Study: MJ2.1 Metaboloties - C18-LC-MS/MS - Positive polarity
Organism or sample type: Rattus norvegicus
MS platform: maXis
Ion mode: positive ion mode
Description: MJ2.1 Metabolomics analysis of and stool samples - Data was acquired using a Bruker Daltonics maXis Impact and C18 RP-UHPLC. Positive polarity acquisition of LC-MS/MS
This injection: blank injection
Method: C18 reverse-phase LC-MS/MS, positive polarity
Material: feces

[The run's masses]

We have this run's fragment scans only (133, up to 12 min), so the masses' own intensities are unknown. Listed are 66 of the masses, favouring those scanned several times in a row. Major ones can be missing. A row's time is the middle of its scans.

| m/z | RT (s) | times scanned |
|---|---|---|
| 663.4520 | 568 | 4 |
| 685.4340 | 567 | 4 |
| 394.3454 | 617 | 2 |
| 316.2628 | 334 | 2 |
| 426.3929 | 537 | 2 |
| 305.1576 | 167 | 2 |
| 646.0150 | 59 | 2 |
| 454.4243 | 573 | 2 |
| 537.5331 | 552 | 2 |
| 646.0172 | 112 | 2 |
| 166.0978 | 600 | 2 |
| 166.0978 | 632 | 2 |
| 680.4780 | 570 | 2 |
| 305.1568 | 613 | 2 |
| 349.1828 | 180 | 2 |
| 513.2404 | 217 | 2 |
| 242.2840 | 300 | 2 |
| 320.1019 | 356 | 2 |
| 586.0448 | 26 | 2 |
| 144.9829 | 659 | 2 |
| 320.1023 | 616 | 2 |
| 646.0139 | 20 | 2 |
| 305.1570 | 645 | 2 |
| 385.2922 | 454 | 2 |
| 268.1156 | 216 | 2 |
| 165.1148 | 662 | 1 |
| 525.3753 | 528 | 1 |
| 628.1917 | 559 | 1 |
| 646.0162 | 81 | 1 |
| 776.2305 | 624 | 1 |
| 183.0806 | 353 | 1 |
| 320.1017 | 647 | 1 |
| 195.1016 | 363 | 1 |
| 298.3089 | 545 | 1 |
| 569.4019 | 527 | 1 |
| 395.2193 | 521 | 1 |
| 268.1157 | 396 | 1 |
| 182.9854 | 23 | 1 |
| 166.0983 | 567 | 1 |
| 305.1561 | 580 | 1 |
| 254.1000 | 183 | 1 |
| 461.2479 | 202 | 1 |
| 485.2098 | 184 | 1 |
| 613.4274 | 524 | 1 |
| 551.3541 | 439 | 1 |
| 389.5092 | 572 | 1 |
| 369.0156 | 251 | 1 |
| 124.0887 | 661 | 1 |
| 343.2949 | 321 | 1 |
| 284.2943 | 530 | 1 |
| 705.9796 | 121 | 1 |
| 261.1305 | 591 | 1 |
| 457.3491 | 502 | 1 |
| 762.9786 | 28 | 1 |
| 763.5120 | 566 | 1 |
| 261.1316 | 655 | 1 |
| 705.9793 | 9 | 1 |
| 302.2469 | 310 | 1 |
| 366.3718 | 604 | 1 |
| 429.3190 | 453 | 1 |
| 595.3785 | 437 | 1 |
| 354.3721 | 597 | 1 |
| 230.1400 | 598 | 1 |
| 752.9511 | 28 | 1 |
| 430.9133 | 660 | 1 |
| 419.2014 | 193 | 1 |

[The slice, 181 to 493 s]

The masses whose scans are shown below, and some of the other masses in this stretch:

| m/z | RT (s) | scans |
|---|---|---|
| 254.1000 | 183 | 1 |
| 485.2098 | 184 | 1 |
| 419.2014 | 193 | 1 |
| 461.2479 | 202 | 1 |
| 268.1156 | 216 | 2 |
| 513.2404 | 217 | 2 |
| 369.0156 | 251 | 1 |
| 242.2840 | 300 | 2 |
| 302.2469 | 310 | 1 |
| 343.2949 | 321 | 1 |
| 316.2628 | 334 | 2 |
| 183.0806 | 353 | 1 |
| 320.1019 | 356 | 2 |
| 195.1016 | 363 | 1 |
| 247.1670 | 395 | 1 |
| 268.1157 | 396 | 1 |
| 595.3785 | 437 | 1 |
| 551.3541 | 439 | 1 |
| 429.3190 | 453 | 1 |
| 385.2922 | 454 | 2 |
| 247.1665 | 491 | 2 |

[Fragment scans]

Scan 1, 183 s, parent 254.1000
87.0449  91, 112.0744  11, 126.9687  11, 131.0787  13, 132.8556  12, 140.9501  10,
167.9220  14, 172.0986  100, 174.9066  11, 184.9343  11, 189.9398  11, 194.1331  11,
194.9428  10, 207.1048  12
Ion formula C10H17NNaO5+; adduct and structure open. This ion alone may not settle the call. Some main peaks are unassigned, so the spectrum may be mixed.

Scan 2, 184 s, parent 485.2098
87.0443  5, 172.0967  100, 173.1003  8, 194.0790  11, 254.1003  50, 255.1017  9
Best ion formula, uncertain: C20H34N2NaO10+. Class: Carboxylic acids and derivatives.
Peak formulas, by exact mass: 254.1003: C10H17NNaO5+; 194.0790: C8H13NNaO3+; 172.0967: C8H14NO3+; 87.0443: C4H7O2+

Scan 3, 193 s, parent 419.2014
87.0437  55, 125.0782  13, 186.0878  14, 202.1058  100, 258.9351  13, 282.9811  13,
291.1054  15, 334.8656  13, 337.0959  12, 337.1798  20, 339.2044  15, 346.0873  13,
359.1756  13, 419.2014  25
Small ions: 87.0437 C4H7O2+. No confident formula. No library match.

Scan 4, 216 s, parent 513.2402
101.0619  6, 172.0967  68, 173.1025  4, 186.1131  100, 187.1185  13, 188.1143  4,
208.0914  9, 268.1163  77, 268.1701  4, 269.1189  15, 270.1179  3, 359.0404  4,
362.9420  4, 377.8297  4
Best ion formula, uncertain: C22H38N2NaO10+.
Peak formulas, by exact mass: 268.1701: C18H22NO+; 268.1163: C11H19NNaO5+; 186.1131: C9H16NO3+; 172.0967: C8H14NO3+

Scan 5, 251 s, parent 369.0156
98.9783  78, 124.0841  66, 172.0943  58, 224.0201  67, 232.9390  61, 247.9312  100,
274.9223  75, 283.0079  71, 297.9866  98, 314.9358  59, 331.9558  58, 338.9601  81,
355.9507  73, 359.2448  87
Likely inorganic or metal-containing ion.

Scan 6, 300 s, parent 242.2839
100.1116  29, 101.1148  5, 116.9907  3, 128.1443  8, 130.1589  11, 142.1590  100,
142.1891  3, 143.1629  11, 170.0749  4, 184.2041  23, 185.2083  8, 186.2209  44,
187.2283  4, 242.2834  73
Tentatively Tetrabutylammonium, CCCC[N+](CCCC)(CCCC)CCCC (C16H36N, [M]+). Class: Organonitrogen compounds. A better scan would help confirm this.
Chance of each structure: Tetrabutylammonium, CCCC[N+](CCCC)(CCCC)CCCC as [M]+ (0.54); dibutyl-ethyl-hexylazanium, CCCCCC[N+](CC)(CCCC)CCCC as [M]+ (0.09); Hexadecylamine, CCCCCCCCCCCCCCCCN as [M+H]+ (0.06); tributyl(2-methylpropyl)azanium, CCCC[N+](CCCC)(CCCC)CC(C)C as [M]+ (0.06); dibutyl-bis(2-methylpropyl)azanium, CCCC[N+](CCCC)(CC(C)C)CC(C)C as [M]+ (0.04); not listed (0.21)
Peak formulas, by exact mass: 242.2834: C16H36N+ (precursor); 186.2209: C12H28N+ loss of C4H8; 142.1590: C9H20N+ loss of C7H16; 130.1589: C8H20N+ loss of C8H16; 128.1443: C8H18N+ loss of C8H18; 100.1116: C6H14N+ loss of C10H22

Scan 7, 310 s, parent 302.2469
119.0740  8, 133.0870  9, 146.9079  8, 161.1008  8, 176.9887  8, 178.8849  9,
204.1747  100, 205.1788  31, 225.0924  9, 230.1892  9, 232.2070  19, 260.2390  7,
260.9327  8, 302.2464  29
Best ion formula, uncertain: C20H32NO+.
Peak formulas, by exact mass: 302.2464: C20H32NO+ (precursor); 232.2070: C16H26N+ loss of C4H6O; 230.1892: C16H24N+ loss of C4H8O; 204.1747: C14H22N+ loss of C6H10O

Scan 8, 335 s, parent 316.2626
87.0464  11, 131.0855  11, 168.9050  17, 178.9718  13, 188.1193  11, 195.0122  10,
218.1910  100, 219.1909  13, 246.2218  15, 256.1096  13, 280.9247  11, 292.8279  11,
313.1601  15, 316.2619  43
Best ion formula, uncertain: C21H34NO+.
Peak formulas, by exact mass: 316.2619: C21H34NO+ (precursor); 246.2218: C17H28N+ loss of C4H6O; 218.1910: C15H24N+ loss of C6H10O; 188.1193: C13H16O+•; 131.0855: C10H11+ loss of C11H23NO

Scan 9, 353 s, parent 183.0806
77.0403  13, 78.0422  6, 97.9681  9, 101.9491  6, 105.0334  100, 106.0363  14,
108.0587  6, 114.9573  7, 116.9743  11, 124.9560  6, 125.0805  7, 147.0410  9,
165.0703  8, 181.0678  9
Tentatively Benzophenone, O=C(c1ccccc1)c1ccccc1 (C13H10O, [M+H]+). Class: Benzene and substituted derivatives.
Chance of each structure for C13H10O [M+H]+: Benzophenone, O=C(c1ccccc1)c1ccccc1 (0.56); Carlina oxide, C(#Cc1ccco1)Cc1ccccc1 (0.03); not listed (0.41)
Peak formulas, by exact mass: 165.0703: C13H9+ loss of H2O; 105.0334: C7H5O+ loss of C6H6

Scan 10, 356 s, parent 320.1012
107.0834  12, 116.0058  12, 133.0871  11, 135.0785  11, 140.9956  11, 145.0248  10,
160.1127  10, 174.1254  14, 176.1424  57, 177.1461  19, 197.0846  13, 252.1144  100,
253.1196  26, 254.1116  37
Best ion formula, uncertain: C15H20ClNNaO3+. A better scan would help confirm this.

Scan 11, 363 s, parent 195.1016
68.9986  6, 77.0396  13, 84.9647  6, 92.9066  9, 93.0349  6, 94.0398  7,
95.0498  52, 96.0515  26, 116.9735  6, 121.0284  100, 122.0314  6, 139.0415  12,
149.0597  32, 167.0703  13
Ion C11H15O3+, likely [M+H]+ of C11H14O3; structure open.
Chance of each structure for C11H14O3 [M+H]+: Butyl paraben, CCCCOC(=O)c1ccc(O)cc1 (0.26); Isobutyl 4-hydroxybenzoate, CC(C)COC(=O)c1ccc(O)cc1 (0.05); Ethyl 4-ethoxybenzoate, CCOC(=O)c1ccc(OCC)cc1 (0.03); not listed (0.66)
Peak formulas, by exact mass: 167.0703: C9H11O3+ loss of C2H4; 149.0597: C9H9O2+ loss of C2H6O; 121.0284: C7H5O2+ loss of C4H10O; 95.0498: C6H7O+ loss of C5H8O2; 77.0396: C6H5+ loss of C5H10O3

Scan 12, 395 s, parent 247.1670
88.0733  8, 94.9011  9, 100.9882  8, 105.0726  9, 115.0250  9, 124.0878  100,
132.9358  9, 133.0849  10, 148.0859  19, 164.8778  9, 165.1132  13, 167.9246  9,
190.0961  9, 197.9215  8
Best ion formula, uncertain: C12H19N6+. This spectrum alone may not be enough to confirm it.
Peak formulas, by exact mass: 165.1132: C8H13N4+ loss of C4H6N2; 124.0878: C6H10N3+ loss of C6H9N3

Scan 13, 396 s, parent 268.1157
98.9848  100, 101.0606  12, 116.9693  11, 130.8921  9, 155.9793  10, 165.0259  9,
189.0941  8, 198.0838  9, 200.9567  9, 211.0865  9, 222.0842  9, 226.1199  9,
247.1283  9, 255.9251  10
No confident formula. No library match.

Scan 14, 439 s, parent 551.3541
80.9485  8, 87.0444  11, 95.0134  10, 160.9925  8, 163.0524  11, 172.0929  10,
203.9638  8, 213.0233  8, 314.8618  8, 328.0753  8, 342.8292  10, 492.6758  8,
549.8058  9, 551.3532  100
Ion formula C29H52NaO8+; adduct and structure open. This ion alone may not settle the call.

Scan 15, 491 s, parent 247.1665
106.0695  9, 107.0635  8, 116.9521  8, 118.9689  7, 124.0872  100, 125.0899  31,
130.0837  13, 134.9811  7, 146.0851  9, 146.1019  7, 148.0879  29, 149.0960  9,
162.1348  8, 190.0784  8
Best ion formula, uncertain: C12H19N6+. A better scan would help confirm this.
Peak formulas, by exact mass: 148.0879: C8H10N3+ loss of C4H9N3; 124.0872: C6H10N3+ loss of C6H9N3

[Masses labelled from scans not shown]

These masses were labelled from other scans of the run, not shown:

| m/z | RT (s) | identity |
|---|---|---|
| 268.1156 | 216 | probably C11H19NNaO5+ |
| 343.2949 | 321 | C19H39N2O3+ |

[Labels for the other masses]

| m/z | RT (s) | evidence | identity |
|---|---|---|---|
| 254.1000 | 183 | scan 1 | probably C10H17NNaO5+ (the spectrum may be mixed) |
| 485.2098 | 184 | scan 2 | tentatively C20H34N2NaO10+ |
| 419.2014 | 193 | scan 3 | unassigned |
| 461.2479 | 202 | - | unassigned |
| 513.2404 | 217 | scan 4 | tentatively C22H38N2NaO10+ |
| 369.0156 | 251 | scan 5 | probably an inorganic or metal-containing ion |
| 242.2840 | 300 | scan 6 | tentatively Tetrabutylammonium, C16H36N [M]+, usually a lab contaminant |
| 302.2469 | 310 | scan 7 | tentatively C20H32NO+ |
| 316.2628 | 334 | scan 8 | tentatively C21H34NO+ |
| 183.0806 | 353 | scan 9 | tentatively Benzophenone, C13H10O [M+H]+, usually a lab contaminant |
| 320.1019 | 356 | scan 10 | tentatively C15H20ClNNaO3+ |
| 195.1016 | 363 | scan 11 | probably C11H14O3 [M+H]+ |
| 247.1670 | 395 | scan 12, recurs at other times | tentatively C12H19N6+ (perhaps background, or a peak's tail) |
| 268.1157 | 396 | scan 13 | unassigned |
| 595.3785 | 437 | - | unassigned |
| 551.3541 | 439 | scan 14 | probably C29H52NaO8+ |
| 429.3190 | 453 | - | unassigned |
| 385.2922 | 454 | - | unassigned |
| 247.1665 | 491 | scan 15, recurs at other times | tentatively C12H19N6+ (perhaps background, or a peak's tail) |